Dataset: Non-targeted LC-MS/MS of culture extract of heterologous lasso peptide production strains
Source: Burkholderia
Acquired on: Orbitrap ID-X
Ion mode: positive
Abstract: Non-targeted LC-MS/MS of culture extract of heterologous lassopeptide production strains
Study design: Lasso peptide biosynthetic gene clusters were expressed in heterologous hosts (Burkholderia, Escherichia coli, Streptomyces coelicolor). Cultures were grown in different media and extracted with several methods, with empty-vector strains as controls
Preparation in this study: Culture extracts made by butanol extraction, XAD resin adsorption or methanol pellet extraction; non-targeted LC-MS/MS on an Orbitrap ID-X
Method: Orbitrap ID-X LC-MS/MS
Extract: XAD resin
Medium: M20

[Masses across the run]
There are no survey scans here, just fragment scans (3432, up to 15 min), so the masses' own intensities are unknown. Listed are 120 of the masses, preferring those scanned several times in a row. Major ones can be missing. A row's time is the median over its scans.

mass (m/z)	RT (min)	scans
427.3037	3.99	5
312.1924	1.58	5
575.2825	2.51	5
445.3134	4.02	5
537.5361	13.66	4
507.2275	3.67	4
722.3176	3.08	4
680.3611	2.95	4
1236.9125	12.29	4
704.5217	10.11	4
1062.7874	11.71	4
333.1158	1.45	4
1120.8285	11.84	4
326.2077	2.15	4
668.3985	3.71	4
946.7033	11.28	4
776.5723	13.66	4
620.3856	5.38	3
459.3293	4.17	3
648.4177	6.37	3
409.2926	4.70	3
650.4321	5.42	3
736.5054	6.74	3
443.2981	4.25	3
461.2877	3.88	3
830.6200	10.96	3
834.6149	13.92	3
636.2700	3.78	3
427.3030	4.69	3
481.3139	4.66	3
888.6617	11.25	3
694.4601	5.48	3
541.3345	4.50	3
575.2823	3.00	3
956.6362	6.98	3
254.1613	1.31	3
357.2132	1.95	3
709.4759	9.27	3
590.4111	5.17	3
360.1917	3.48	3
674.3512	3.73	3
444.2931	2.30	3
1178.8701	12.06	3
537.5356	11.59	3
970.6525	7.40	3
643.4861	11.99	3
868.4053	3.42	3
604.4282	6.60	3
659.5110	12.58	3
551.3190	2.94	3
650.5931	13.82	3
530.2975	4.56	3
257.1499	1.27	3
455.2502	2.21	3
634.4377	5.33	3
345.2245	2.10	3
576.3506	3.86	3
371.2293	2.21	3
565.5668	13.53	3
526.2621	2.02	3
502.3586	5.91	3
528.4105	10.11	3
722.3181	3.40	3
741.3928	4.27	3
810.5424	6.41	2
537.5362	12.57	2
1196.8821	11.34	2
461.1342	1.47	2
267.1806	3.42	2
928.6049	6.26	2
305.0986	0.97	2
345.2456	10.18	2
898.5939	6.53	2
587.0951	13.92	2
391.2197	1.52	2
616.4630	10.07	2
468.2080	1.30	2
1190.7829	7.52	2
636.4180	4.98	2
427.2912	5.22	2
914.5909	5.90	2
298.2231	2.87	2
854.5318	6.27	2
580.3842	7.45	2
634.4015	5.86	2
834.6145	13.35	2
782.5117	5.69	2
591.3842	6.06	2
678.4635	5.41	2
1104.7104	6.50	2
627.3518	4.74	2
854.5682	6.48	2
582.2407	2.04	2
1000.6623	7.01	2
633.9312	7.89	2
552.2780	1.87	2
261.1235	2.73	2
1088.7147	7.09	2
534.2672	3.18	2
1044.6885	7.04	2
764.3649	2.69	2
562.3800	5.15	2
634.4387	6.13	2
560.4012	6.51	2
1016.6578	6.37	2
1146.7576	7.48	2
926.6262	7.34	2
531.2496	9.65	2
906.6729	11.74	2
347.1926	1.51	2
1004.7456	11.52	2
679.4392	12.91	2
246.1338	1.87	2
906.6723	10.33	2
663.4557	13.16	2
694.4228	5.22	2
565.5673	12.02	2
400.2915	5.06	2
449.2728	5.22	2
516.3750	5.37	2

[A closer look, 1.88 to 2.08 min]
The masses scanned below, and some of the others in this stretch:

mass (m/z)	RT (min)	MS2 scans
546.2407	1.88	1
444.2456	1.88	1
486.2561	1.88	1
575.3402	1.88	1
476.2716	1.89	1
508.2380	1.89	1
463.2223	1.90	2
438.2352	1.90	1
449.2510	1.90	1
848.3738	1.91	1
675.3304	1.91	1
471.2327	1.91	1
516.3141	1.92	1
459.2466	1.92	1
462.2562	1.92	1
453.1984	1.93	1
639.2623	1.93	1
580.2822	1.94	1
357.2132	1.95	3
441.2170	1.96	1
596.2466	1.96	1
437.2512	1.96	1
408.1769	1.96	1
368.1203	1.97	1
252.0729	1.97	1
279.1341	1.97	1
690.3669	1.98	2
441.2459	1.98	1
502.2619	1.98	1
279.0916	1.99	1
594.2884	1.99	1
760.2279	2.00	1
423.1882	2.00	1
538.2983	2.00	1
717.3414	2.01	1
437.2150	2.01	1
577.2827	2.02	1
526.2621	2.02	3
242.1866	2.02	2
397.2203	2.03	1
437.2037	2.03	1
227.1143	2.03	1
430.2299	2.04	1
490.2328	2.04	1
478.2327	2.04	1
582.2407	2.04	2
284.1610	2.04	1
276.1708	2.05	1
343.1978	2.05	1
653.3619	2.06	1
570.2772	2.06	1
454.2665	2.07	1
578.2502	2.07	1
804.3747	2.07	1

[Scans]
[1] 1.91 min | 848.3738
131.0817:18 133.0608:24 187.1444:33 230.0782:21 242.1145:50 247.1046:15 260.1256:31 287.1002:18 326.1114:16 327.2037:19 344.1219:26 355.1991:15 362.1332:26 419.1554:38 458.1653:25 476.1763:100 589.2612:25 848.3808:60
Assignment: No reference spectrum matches. No formula scored well. By mass alone: 131.0817 C5H11N2O2+.

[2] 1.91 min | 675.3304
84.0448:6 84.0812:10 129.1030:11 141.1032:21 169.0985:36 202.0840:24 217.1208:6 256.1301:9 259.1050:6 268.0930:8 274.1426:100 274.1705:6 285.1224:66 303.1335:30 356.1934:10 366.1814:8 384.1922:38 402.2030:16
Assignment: Likely formula C27H46N8O12 ([M+H]+, ion C27H47N8O12+). (p = 0.84).
Peak formulas, by exact mass:
- 402.2030: C21H28N3O5+
- 366.1814: C21H24N3O3+
- 356.1934: C15H26N5O5+
- 303.1335: C16H19N2O4+
- 285.1224: C16H17N2O3+
- 259.1050: C10H11N8O+
- 202.0840: C8H8N7+
- 141.1032: C7H13N2O+
- 129.1030: C6H13N2O+
- 84.0812: C5H10N+
- 84.0448: C4H6NO+

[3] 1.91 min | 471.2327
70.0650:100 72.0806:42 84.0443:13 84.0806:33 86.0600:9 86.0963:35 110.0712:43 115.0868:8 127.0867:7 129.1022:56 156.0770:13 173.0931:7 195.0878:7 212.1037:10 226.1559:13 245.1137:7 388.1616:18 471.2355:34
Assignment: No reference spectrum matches. No formula scored well. By mass alone: 129.1022 C6H13N2O+, 127.0867 C6H11N2O+, 115.0868 C5H11N2O+, 110.0712 C5H8N3+, 86.0963 C5H12N+, 86.0600 C4H8NO+, 84.0806 C5H10N+, 84.0443 C4H6NO+, 72.0806 C4H10N+, 70.0650 C4H8N+.

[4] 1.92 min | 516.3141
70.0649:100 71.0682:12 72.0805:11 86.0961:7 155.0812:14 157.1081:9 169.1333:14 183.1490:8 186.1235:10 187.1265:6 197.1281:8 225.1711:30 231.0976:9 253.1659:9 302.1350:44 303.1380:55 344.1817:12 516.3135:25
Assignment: Best ion formula, uncertain: C22H42N7O7+. (p = 0.58).
Peak formulas, by exact mass:
- 516.3135: C22H42N7O7+ precursor
- 344.1817: C15H26N3O6+ loss of C7H16N4O
- 302.1350: C12H20N3O6+
- 253.1659: C12H21N4O2+
- 231.0976: C9H15N2O5+
- 225.1711: C11H21N4O+
- 197.1281: C10H17N2O2+
- 186.1235: C8H16N3O2+
- 183.1490: C10H19N2O+
- 169.1333: C9H17N2O+
- 157.1081: C6H13N4O+
- 155.0812: C7H11N2O2+
- 86.0961: C5H12N+
- 72.0805: C4H10N+
- 70.0649: C4H8N+

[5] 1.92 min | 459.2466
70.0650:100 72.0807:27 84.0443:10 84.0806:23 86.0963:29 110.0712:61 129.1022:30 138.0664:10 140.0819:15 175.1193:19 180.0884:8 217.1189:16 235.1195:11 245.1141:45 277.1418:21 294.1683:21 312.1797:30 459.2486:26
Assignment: Best ion formula, uncertain: C20H35N4O8+. This ion alone may not settle the call. (p = 0.71).
Peak formulas, by exact mass:
- 459.2486: C20H35N4O8+ precursor
- 312.1797: C16H26NO5+ loss of C4H9N3O3
- 277.1418: C14H19N3O3+•
- 245.1141: C10H17N2O5+
- 235.1195: C11H15N4O2+
- 217.1189: C9H17N2O4+
- 175.1193: C6H15N4O2+
- 140.0819: C6H10N3O+
- 138.0664: C6H8N3O+
- 129.1022: C6H13N2O+
- 110.0712: C5H8N3+
- 86.0963: C5H12N+
- 84.0806: C5H10N+
- 84.0443: C4H6NO+
- 72.0807: C4H10N+
- 70.0650: C4H8N+

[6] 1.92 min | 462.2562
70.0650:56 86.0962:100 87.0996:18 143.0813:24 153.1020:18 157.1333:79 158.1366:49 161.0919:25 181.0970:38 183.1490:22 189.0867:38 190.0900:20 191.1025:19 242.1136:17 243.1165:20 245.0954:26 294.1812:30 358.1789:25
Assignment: Likely formula C19H35N5O8 ([M+H]+, ion C19H36N5O8+). (p = 0.91). Likely class: Polypeptides. A better scan would help confirm this.
Ranked candidates for C19H35N5O8 [M+H]+:
- 0.07 CC(C)CC(NC(=O)C(N)CO)C(=O)NC(CC(=O)O)C(=O)NC(CCCCN)C(=O)O (in silico)
- 0.05 CCC(C)C(NC(=O)C(N)CO)C(=O)NC(CC(=O)O)C(=O)NC(CCCCN)C(=O)O (in silico)
- 0.88 something else
Peak formulas, by exact mass:
- 294.1812: C15H24N3O3+ loss of C4H12N2O5
- 242.1136: C10H16N3O4+
- 191.1025: C7H15N2O4+
- 189.0867: C7H13N2O4+
- 183.1490: C10H19N2O+
- 181.0970: C9H13N2O2+
- 161.0919: C6H13N2O3+
- 157.1333: C8H17N2O+
- 153.1020: C8H13N2O+
- 143.0813: C6H11N2O2+
- 86.0962: C5H12N+
- 70.0650: C4H8N+

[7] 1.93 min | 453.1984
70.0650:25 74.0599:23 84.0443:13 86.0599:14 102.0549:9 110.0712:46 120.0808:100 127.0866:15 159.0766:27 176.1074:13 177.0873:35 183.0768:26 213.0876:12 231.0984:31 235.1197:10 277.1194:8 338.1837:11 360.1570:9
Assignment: Likely formula C20H28N4O8 ([M+H]+, ion C20H29N4O8+). (p = 0.83).
Peak formulas, by exact mass:
- 338.1837: C17H26N2O5+•
- 277.1194: C14H17N2O4+ loss of C6H12N2O4
- 235.1197: C11H15N4O2+
- 231.0984: C9H15N2O5+
- 213.0876: C9H13N2O4+
- 183.0768: C8H11N2O3+
- 177.0873: C6H13N2O4+
- 176.1074: C11H14NO+
- 159.0766: C6H11N2O3+
- 127.0866: C6H11N2O+
- 120.0808: C8H10N+
- 110.0712: C5H8N3+
- 102.0549: C4H8NO2+
- 86.0599: C4H8NO+
- 84.0443: C4H6NO+
- 74.0599: C3H8NO+
- 70.0650: C4H8N+

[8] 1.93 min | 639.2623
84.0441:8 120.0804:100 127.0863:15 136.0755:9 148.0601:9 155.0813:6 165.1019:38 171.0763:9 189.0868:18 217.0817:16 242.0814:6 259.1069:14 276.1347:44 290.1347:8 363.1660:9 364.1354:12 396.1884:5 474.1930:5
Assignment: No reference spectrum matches. Candidate ion formulas, none certain: C26H43N2O16+, score 0.09. By mass alone: 171.0763 C7H11N2O3+, 155.0813 C7H11N2O2+, 136.0755 C8H10NO+, 120.0804 C8H10N+, 84.0441 C4H6NO+.

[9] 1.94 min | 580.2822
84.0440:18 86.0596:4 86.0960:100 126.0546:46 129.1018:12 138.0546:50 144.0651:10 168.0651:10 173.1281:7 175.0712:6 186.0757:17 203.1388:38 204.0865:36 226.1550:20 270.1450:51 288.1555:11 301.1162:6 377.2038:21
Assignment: Likely formula C23H41N5O12 ([M+H]+, ion C23H42N5O12+). (p = 0.99). Likely class: Polypeptides.
Peak formulas, by exact mass:
- 377.2038: C15H29N4O7+
- 288.1555: C12H22N3O5+
- 270.1450: C12H20N3O4+
- 226.1550: C11H20N3O2+
- 204.0865: C8H14NO5+
- 203.1388: C9H19N2O3+
- 186.0757: C8H12NO4+
- 175.0712: C6H11N2O4+
- 173.1281: C8H17N2O2+
- 168.0651: C8H10NO3+
- 144.0651: C6H10NO3+
- 138.0546: C7H8NO2+
- 129.1018: C6H13N2O+
- 126.0546: C6H8NO2+
- 86.0960: C5H12N+
- 86.0596: C4H8NO+
- 84.0440: C4H6NO+

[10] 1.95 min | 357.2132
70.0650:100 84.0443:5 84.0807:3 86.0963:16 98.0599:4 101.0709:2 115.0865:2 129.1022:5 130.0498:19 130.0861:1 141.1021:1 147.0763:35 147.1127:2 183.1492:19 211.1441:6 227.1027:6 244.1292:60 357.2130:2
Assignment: Likely formula C16H28N4O5 ([M+H]+, ion C16H29N4O5+). (p = 1.00).
Ranked candidates for C16H28N4O5 [M+H]+:
- 0.24 Leu-Pro-Gln, CC(C)CC(N)C(=O)N1CCCC1C(=O)NC(CCC(N)=O)C(=O)O
- 0.15 Ile-Pro-Gln, CCC(C)C(N)C(=O)N1CCCC1C(=O)NC(CCC(N)=O)C(=O)O
- 0.61 something else
Peak formulas, by exact mass:
- 357.2130: C16H29N4O5+ precursor
- 244.1292: C10H18N3O4+ loss of C6H11NO
- 227.1027: C10H15N2O4+ loss of C6H14N2O
- 211.1441: C11H19N2O2+ loss of C5H10N2O3
- 183.1492: C10H19N2O+ loss of C6H10N2O4
- 147.0763: C5H11N2O3+
- 130.0498: C5H8NO3+
- 129.1022: C6H13N2O+
- 86.0963: C5H12N+
- 84.0443: C4H6NO+
- 70.0650: C4H8N+

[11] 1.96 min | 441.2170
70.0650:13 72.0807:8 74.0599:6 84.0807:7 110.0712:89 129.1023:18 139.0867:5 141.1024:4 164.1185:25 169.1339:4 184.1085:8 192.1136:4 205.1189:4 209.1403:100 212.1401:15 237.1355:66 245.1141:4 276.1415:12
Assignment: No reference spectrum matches. Candidate ion formulas, none certain: C20H33N4O5S+, score 0.18. By mass alone: 129.1023 C6H13N2O+, 110.0712 C5H8N3+, 84.0807 C5H10N+, 74.0599 C3H8NO+, 72.0807 C4H10N+, 70.0650 C4H8N+.

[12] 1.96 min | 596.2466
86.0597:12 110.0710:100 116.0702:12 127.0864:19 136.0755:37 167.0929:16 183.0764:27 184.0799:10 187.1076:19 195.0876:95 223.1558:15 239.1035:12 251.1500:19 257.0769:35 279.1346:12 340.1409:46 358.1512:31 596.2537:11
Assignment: Likely formula C28H33N7O8 ([M+H]+, ion C28H34N7O8+). (p = 0.81).
Ranked candidates for C28H33N7O8 [M+H]+:
- 0.06 NCC(=O)NC(Cc1cnc[nH]1)C(=O)NC(Cc1ccc(O)cc1)C(=O)NC(Cc1ccc(O)cc1)C(=O)NCC(=O)O (in silico)
- 0.04 NC(Cc1ccc(O)cc1)C(=O)NC(Cc1cnc[nH]1)C(=O)NCC(=O)NCC(=O)NC(Cc1ccc(O)cc1)C(=O)O (in silico)
- 0.90 something else
Peak formulas, by exact mass:
- 340.1409: C17H18N5O3+
- 223.1558: C11H19N4O+
- 195.0876: C8H11N4O2+
- 187.1076: C8H15N2O3+
- 183.0764: C8H11N2O3+
- 167.0929: C7H11N4O+
- 136.0755: C8H10NO+
- 127.0864: C6H11N2O+
- 116.0702: C5H10NO2+
- 110.0710: C5H8N3+
- 86.0597: C4H8NO+

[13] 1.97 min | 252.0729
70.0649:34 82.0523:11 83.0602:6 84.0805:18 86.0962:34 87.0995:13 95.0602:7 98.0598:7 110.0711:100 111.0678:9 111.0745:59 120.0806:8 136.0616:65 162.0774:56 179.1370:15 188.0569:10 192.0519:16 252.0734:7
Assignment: Likely formula C9H9N5O4 ([M+H]+, ion C9H10N5O4+). (p = 0.72). Likely class: Carboxylic acids and derivatives.
Ranked candidates for C9H9N5O4 [M+H]+:
- 0.38 2-(9H-purin-6-ylamino)butanedioic acid, O=C(O)CC(Nc1ncnc2[nH]cnc12)C(=O)O
- 0.17 2-(6-aminopurin-9-yl)butanedioic acid, Nc1ncnc2c1ncn2C(CC(=O)O)C(=O)O
- 0.45 something else
Peak formulas, by exact mass:
- 252.0734: C9H10N5O4+ precursor
- 192.0519: C7H6N5O2+ loss of C2H4O2
- 188.0569: C8H6N5O+ loss of CH2O2 + H2O
- 162.0774: C7H8N5+ loss of C2H2O4
- 136.0616: C5H6N5+ loss of C4H4O4
- 110.0711: C5H8N3+ loss of C4H2N2O4
- 98.0598: C5H8NO+ loss of C4H2N4O3
- 95.0602: C5H7N2+ loss of C4H3N3O4
- 83.0602: C4H7N2+ loss of C5H3N3O4

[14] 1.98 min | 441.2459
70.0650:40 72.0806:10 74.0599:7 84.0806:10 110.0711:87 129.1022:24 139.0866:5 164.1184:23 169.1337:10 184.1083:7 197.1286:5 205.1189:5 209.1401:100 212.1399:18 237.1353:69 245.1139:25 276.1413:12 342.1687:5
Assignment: Likely formula C19H32N6O6 ([M+H]+, ion C19H33N6O6+). (p = 0.97). Likely class: Polypeptides.
Peak formulas, by exact mass:
- 245.1139: C10H17N2O5+ loss of C9H16N4O
- 237.1353: C11H17N4O2+
- 212.1399: C10H18N3O2+
- 209.1401: C10H17N4O+
- 197.1286: C10H17N2O2+
- 184.1083: C8H14N3O2+
- 169.1337: C9H17N2O+
- 164.1184: C9H14N3+
- 139.0866: C7H11N2O+
- 129.1022: C6H13N2O+
- 110.0711: C5H8N3+
- 84.0806: C5H10N+
- 74.0599: C3H8NO+
- 72.0806: C4H10N+
- 70.0650: C4H8N+

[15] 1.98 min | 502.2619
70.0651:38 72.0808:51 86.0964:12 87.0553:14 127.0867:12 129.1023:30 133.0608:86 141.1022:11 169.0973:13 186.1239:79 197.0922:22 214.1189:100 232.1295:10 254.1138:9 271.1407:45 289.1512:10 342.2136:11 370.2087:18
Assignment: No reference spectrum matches. No formula scored well. By mass alone: 169.0973 C8H13N2O2+, 141.1022 C7H13N2O+, 129.1023 C6H13N2O+, 127.0867 C6H11N2O+, 87.0553 C3H7N2O+, 86.0964 C5H12N+, 72.0808 C4H10N+, 70.0651 C4H8N+.

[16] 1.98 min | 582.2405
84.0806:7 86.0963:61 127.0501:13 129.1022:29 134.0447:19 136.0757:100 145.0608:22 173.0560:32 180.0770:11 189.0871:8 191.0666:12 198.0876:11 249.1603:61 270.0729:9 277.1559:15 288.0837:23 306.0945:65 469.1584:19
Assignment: Best ion formula, uncertain: C23H37N5NaO11+. This ion alone may not settle the call. (p = 0.66).
Peak formulas, by exact mass:
- 198.0876: C8H12N3O3+
- 191.0666: C6H11N2O5+
- 189.0871: C7H13N2O4+
- 180.0770: C8H10N3O2+
- 173.0560: C6H9N2O4+
- 145.0608: C5H9N2O3+
- 136.0757: C8H10NO+
- 134.0447: C4H8NO4+
- 129.1022: C6H13N2O+
- 127.0501: C5H7N2O2+
- 86.0963: C5H12N+
- 84.0806: C5H10N+

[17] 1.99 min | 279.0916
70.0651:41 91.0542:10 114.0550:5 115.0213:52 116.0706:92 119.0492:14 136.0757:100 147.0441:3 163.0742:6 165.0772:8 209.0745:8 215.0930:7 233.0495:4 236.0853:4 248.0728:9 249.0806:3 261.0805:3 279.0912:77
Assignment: Best formula C12H14N4O2S as [M+H]+; not identified further.
Peak formulas, by exact mass:
- 279.0912: C12H15N4O2S+ precursor
- 236.0853: C11H14N3OS+ loss of HNCO
- 215.0930: C11H11N4O+ loss of CH4OS
- 209.0745: C10H13N2OS+ loss of C2H2N2O
- 165.0772: C7H9N4O+ loss of C5H6OS
- 136.0757: C8H10NO+ loss of C4H5N3OS
- 119.0492: C8H7O+ loss of C4H8N4OS
- 116.0706: C5H10NO2+ loss of C7H5N3S
- 115.0213: C5H7OS+ loss of C7H8N4O
- 114.0550: C5H8NO2+ loss of C7H7N3S
- 91.0542: C7H7+ loss of C5H8N4O2S
- 70.0651: C4H8N+

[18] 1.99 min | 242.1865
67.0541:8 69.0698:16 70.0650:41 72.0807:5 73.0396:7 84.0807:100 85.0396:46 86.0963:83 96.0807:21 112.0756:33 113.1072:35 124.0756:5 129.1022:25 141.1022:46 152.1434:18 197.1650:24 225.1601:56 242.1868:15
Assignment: Likely formula C12H23N3O2 ([M+H]+, ion C12H24N3O2+). (p = 0.72).
Ranked candidates for C12H23N3O2 [M+H]+:
- 0.34 3-(4-aminobutyl)-6-(2-methylpropyl)piperazine-2,5-dione, CC(C)CC1NC(=O)C(CCCCN)NC1=O
- 0.12 3-(4-aminobutyl)-6-[(2S)-butan-2-yl]piperazine-2,5-dione, CCC(C)C1NC(=O)C(CCCCN)NC1=O (in silico)
- 0.54 something else
Peak formulas, by exact mass:
- 242.1868: C12H24N3O2+ precursor
- 225.1601: C12H21N2O2+ loss of NH3
- 197.1650: C11H21N2O+ loss of CH3NO
- 152.1434: C10H18N+ loss of C2H6N2O2
- 141.1022: C7H13N2O+ loss of C5H11NO
- 129.1022: C6H13N2O+ loss of C6H11NO
- 124.0756: C7H10NO+ loss of C5H14N2O
- 113.1072: C6H13N2+ loss of C6H11NO2
- 112.0756: C6H10NO+ loss of C6H14N2O
- 96.0807: C6H10N+ loss of C6H14N2O2
- 86.0963: C5H12N+ loss of C7H12N2O2
- 85.0396: C3H5N2O+ loss of C9H19NO
- 84.0807: C5H10N+ loss of C7H14N2O2
- 73.0396: C2H5N2O+ loss of C10H19NO
- 72.0807: C4H10N+ loss of C8H14N2O2
- 70.0650: C4H8N+ loss of C8H16N2O2
- 69.0698: C5H9+ loss of C7H15N3O2
- 67.0541: C5H7+ loss of C7H17N3O2

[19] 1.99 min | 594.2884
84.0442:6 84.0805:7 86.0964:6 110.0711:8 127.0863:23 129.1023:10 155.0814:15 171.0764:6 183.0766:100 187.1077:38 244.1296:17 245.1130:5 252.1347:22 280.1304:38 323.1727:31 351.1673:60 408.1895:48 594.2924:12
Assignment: Likely formula C26H39N7O9 ([M+H]+, ion C26H40N7O9+). (p = 0.96). Likely class: Polypeptides.
Peak formulas, by exact mass:
- 594.2924: C26H40N7O9+ precursor
- 252.1347: C12H18N3O3+
- 245.1130: C10H17N2O5+
- 187.1077: C8H15N2O3+
- 183.0766: C8H11N2O3+
- 171.0764: C7H11N2O3+
- 155.0814: C7H11N2O2+
- 129.1023: C6H13N2O+
- 127.0863: C6H11N2O+
- 110.0711: C5H8N3+
- 86.0964: C5H12N+
- 84.0805: C5H10N+
- 84.0442: C4H6NO+

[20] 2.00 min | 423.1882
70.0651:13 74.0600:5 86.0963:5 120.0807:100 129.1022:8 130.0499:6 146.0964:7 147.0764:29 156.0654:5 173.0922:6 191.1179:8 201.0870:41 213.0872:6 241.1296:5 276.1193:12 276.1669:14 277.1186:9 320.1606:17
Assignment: Likely formula C19H26N4O7 ([M+H]+, ion C19H27N4O7+). (p = 0.94). Likely class: Polypeptides.
Peak formulas, by exact mass:
- 320.1606: C16H22N3O4+ loss of C3H5NO3
- 277.1186: C14H17N2O4+ loss of C5H10N2O3
- 276.1193: C10H18N3O6+ loss of C9H9NO
- 241.1296: C10H17N4O3+ loss of C9H10O4
- 213.0872: C9H13N2O4+
- 201.0870: C8H13N2O4+
- 191.1179: C11H15N2O+
- 173.0922: C7H13N2O3+
- 156.0654: C7H10NO3+
- 147.0764: C5H11N2O3+
- 146.0964: C10H12N+
- 130.0499: C5H8NO3+
- 129.1022: C6H13N2O+
- 120.0807: C8H10N+
- 86.0963: C5H12N+
- 74.0600: C3H8NO+
- 70.0651: C4H8N+

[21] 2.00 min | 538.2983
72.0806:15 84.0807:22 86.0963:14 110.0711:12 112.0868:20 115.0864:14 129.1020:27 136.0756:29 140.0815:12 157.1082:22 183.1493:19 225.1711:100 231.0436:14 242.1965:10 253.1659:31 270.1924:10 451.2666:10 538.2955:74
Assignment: Best ion formula, uncertain: C24H40N7O7+. (p = 0.82).
Peak formulas, by exact mass:
- 538.2955: C24H40N7O7+ precursor
- 451.2666: C21H35N6O5+ loss of C3H5NO2
- 270.1924: C12H24N5O2+
- 253.1659: C12H21N4O2+
- 242.1965: C11H24N5O+
- 225.1711: C11H21N4O+
- 183.1493: C10H19N2O+
- 157.1082: C6H13N4O+
- 140.0815: C6H10N3O+
- 136.0756: C8H10NO+
- 129.1020: C6H13N2O+
- 115.0864: C5H11N2O+
- 112.0868: C5H10N3+
- 110.0711: C5H8N3+
- 86.0963: C5H12N+
- 84.0807: C5H10N+
- 72.0806: C4H10N+

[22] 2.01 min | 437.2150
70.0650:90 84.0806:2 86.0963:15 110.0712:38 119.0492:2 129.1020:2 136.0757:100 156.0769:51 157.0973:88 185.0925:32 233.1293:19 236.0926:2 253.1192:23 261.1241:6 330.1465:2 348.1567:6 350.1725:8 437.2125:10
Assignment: Likely formula C19H30N6O7 ([M+H-H2O]+, ion C19H29N6O6+). (p = 0.86). Likely class: Polypeptides. A better scan would help confirm this.
Ranked candidates for C19H30N6O7 [M+H-H2O]+:
- 0.11 CCC(C)C(NC(=O)CNC(=O)C(N)CCC(=O)O)C(=O)NC(Cc1cnc[nH]1)C(=O)O (in silico)
- 0.89 something else
Peak formulas, by exact mass:
- 437.2125: C19H29N6O6+ precursor
- 350.1725: C17H24N3O5+ loss of C2H5N3O
- 348.1567: C17H22N3O5+ loss of C2H7N3O
- 261.1241: C14H17N2O3+ loss of C5H12N4O3
- 253.1192: C12H17N2O4+ loss of C7H12N4O2
- 233.1293: C13H17N2O2+
- 185.0925: C8H13N2O3+
- 157.0973: C7H13N2O2+
- 156.0769: C6H10N3O2+
- 136.0757: C8H10NO+
- 110.0712: C5H8N3+
- 86.0963: C5H12N+
- 70.0650: C4H8N+

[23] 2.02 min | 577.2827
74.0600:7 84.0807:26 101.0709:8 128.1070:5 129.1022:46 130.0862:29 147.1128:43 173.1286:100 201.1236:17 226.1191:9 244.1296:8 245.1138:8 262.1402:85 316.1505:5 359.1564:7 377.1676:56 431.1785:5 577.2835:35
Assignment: Likely formula C23H40N6O11 ([M+H]+, ion C23H41N6O11+). (p = 1.00). Likely class: Carboxylic acids and derivatives.
Ranked candidates for C23H40N6O11 [M+H]+:
- 0.13 CC(C)C(NC(=O)C(N)C(C)O)C(=O)NC(CC(=O)O)C(=O)NC(CC(=O)O)C(=O)NC(CCCCN)C(=O)O (in silico)
- 0.87 something else
Peak formulas, by exact mass:
- 577.2835: C23H41N6O11+ precursor
- 377.1676: C14H25N4O8+
- 316.1505: C13H22N3O6+
- 262.1402: C10H20N3O5+
- 244.1296: C10H18N3O4+
- 226.1191: C10H16N3O3+
- 201.1236: C9H17N2O3+
- 173.1286: C8H17N2O2+
- 147.1128: C6H15N2O2+
- 130.0862: C6H12NO2+
- 129.1022: C6H13N2O+
- 128.1070: C7H14NO+
- 101.0709: C4H9N2O+
- 84.0807: C5H10N+
- 74.0600: C3H8NO+

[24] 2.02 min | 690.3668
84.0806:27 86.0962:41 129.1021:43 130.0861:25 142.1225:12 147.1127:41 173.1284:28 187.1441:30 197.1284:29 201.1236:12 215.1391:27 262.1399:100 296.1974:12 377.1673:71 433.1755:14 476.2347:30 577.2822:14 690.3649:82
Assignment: Likely formula C29H51N7O12 ([M+H]+, ion C29H52N7O12+). (p = 0.97).
Peak formulas, by exact mass:
- 690.3649: C29H52N7O12+ precursor
- 577.2822: C23H41N6O11+ loss of C6H11NO
- 476.2347: C19H34N5O9+
- 377.1673: C14H25N4O8+
- 296.1974: C15H26N3O3+
- 215.1391: C10H19N2O3+
- 201.1236: C9H17N2O3+
- 197.1284: C10H17N2O2+
- 187.1441: C9H19N2O2+
- 173.1284: C8H17N2O2+
- 147.1127: C6H15N2O2+
- 142.1225: C8H16NO+
- 130.0861: C6H12NO2+
- 129.1021: C6H13N2O+
- 86.0962: C5H12N+
- 84.0806: C5H10N+

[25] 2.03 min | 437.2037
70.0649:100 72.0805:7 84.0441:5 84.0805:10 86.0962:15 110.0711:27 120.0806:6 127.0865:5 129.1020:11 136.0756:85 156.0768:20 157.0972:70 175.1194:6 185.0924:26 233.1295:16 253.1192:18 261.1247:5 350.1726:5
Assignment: Likely formula C20H28N4O7 ([M+H]+, ion C20H29N4O7+). (p = 0.84).
Ranked candidates for C20H28N4O7 [M+H]+:
- 0.08 CC(NC(=O)C(Cc1ccc(O)cc1)NC(=O)C1CCCN1C(=O)C(N)CO)C(=O)O (in silico)
- 0.03 CC(NC(=O)C(CO)NC(=O)C1CCCN1C(=O)C(N)Cc1ccc(O)cc1)C(=O)O (in silico)
- 0.89 something else
Peak formulas, by exact mass:
- 253.1192: C12H17N2O4+ loss of C8H12N2O3
- 185.0924: C8H13N2O3+
- 175.1194: C6H15N4O2+
- 157.0972: C7H13N2O2+
- 156.0768: C6H10N3O2+
- 136.0756: C8H10NO+
- 129.1020: C6H13N2O+
- 127.0865: C6H11N2O+
- 120.0806: C8H10N+
- 110.0711: C5H8N3+
- 86.0962: C5H12N+
- 84.0805: C5H10N+
- 84.0441: C4H6NO+
- 72.0805: C4H10N+
- 70.0649: C4H8N+

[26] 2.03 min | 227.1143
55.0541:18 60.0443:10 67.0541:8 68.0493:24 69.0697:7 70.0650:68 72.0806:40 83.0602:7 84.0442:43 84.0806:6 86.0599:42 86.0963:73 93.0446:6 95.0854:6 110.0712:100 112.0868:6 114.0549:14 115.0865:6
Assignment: Likely formula C9H14N4O3 ([M+H]+, ion C9H15N4O3+). A better scan would help confirm this. (p = 0.93).
Peak formulas, by exact mass:
- 115.0865: C5H11N2O+ loss of C4H4N2O2
- 114.0549: C5H8NO2+ loss of C4H7N3O
- 112.0868: C5H10N3+ loss of C4H5NO3
- 110.0712: C5H8N3+ loss of C4H7NO3
- 95.0854: C7H11+ loss of C2H4N4O3
- 93.0446: C5H5N2+ loss of C4H10N2O3
- 86.0963: C5H12N+ loss of C4H3N3O3
- 86.0599: C4H8NO+ loss of C5H7N3O2
- 84.0806: C5H10N+ loss of C4H5N3O3
- 84.0442: C4H6NO+ loss of C5H9N3O2
- 83.0602: C4H7N2+ loss of C5H8N2O3
- 72.0806: C4H10N+ loss of C5H5N3O3
- 70.0650: C4H8N+ loss of C5H7N3O3
- 69.0697: C5H9+ loss of C4H6N4O3
- 68.0493: C4H6N+ loss of C5H9N3O3
- 67.0541: C5H7+ loss of C4H8N4O3
- 60.0443: C2H6NO+ loss of C7H9N3O2
- 55.0541: C4H7+ loss of C5H8N4O3

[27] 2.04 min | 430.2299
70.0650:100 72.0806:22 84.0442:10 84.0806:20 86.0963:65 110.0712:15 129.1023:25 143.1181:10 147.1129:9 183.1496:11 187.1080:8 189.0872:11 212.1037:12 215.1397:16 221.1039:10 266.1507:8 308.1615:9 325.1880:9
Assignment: Likely formula C18H31N5O7 ([M+H]+, ion C18H32N5O7+). A better scan would help confirm this. (p = 0.90).
Peak formulas, by exact mass:
- 266.1507: C13H20N3O3+ loss of C5H12N2O4
- 221.1039: C10H13N4O2+
- 215.1397: C10H19N2O3+
- 212.1037: C9H14N3O3+
- 189.0872: C7H13N2O4+
- 187.1080: C8H15N2O3+
- 183.1496: C10H19N2O+
- 147.1129: C6H15N2O2+
- 143.1181: C7H15N2O+
- 129.1023: C6H13N2O+
- 110.0712: C5H8N3+
- 86.0963: C5H12N+
- 84.0806: C5H10N+
- 84.0442: C4H6NO+
- 72.0806: C4H10N+
- 70.0650: C4H8N+

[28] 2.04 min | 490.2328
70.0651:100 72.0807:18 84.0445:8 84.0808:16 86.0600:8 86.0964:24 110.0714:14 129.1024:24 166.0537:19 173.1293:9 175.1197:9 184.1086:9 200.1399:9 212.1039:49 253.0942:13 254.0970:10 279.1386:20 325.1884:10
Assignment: Best ion formula, uncertain: C20H36N5O7S+. (p = 0.53).
Peak formulas, by exact mass:
- 200.1399: C9H18N3O2+
- 184.1086: C8H14N3O2+
- 175.1197: C6H15N4O2+
- 173.1293: C8H17N2O2+
- 166.0537: C5H12NO3S+
- 129.1024: C6H13N2O+
- 110.0714: C5H8N3+
- 86.0964: C5H12N+
- 86.0600: C4H8NO+
- 84.0808: C5H10N+
- 84.0445: C4H6NO+
- 72.0807: C4H10N+
- 70.0651: C4H8N+

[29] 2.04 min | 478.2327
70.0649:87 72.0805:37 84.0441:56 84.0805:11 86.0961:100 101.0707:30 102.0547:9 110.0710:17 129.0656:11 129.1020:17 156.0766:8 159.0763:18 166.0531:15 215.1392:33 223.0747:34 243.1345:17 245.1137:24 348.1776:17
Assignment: Best ion formula, uncertain: C22H32N5O7+. This ion alone may not settle the call. (p = 0.59).
Peak formulas, by exact mass:
- 348.1776: C14H26N3O7+ loss of C8H6N2
- 245.1137: C10H17N2O5+
- 243.1345: C11H19N2O4+
- 223.0747: C15H11O2+
- 215.1392: C10H19N2O3+
- 166.0531: C11H6N2+•
- 159.0763: C6H11N2O3+
- 156.0766: C6H10N3O2+
- 129.1020: C6H13N2O+
- 129.0656: C5H9N2O2+
- 110.0710: C5H8N3+
- 102.0547: C4H8NO2+
- 101.0707: C4H9N2O+
- 86.0961: C5H12N+
- 84.0805: C5H10N+
- 84.0441: C4H6NO+
- 72.0805: C4H10N+
- 70.0649: C4H8N+

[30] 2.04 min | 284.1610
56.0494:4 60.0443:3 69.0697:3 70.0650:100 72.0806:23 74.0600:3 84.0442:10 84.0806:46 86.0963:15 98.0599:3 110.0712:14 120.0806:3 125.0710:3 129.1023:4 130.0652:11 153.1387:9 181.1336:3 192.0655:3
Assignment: Best ion formula, uncertain: C13H22N3O4+. This ion alone may not settle the call. (p = 0.66).
Peak formulas, by exact mass:
- 153.1387: C9H17N2+ loss of C4H5NO4
- 130.0652: C9H8N+
- 129.1023: C6H13N2O+ loss of C7H9NO3
- 110.0712: C5H8N3+ loss of C8H14O4
- 86.0963: C5H12N+ loss of C8H10N2O4
- 84.0806: C5H10N+
- 84.0442: C4H6NO+
- 72.0806: C4H10N+
- 70.0650: C4H8N+

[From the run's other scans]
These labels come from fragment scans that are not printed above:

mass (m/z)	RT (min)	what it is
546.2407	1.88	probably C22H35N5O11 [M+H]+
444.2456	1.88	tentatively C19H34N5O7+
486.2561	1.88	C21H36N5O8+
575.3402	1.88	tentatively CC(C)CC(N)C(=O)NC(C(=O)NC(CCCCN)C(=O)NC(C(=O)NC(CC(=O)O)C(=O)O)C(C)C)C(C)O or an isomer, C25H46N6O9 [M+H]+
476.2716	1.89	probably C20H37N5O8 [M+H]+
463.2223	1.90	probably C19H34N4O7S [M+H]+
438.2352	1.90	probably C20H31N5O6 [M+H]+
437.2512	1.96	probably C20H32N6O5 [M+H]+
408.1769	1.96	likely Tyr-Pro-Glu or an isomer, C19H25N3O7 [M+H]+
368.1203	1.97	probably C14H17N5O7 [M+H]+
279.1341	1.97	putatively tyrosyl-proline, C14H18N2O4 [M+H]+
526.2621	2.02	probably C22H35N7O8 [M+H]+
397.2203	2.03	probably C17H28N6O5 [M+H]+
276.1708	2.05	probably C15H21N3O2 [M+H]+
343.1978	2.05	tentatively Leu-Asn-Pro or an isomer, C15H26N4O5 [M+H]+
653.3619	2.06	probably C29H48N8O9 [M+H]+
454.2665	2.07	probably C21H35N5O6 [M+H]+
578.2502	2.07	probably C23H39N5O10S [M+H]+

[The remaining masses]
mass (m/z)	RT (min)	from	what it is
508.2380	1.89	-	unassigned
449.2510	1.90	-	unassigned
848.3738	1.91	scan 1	unassigned
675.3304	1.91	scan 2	probably C27H46N8O12 [M+H]+
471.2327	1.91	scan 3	unassigned
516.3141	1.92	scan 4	tentatively C22H42N7O7+
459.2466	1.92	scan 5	tentatively C20H35N4O8+
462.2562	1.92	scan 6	probably C19H35N5O8 [M+H]+
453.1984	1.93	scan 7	probably C20H28N4O8 [M+H]+
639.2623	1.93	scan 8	unassigned
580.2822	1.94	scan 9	probably C23H41N5O12 [M+H]+
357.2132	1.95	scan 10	probably C16H28N4O5 [M+H]+
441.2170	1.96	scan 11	unassigned
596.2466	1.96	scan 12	probably C28H33N7O8 [M+H]+
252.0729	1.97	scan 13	probably C9H9N5O4 [M+H]+
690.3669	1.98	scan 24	probably C29H51N7O12 [M+H]+
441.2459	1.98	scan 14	probably C19H32N6O6 [M+H]+
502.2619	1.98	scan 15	unassigned
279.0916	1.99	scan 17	probably C12H14N4O2S [M+H]+
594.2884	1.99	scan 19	probably C26H39N7O9 [M+H]+
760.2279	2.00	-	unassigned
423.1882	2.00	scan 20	probably C19H26N4O7 [M+H]+
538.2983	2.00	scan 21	tentatively C24H40N7O7+
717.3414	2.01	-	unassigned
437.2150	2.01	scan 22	probably C19H30N6O7 [M+H-H2O]+
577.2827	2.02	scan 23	probably C23H40N6O11 [M+H]+
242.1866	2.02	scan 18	probably C12H23N3O2 [M+H]+
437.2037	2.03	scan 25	probably C20H28N4O7 [M+H]+
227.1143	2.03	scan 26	probably C9H14N4O3 [M+H]+
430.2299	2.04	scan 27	probably C18H31N5O7 [M+H]+
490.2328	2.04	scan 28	tentatively C20H36N5O7S+
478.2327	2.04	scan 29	tentatively C22H32N5O7+
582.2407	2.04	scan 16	tentatively C23H37N5NaO11+
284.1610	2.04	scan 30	tentatively C13H22N3O4+
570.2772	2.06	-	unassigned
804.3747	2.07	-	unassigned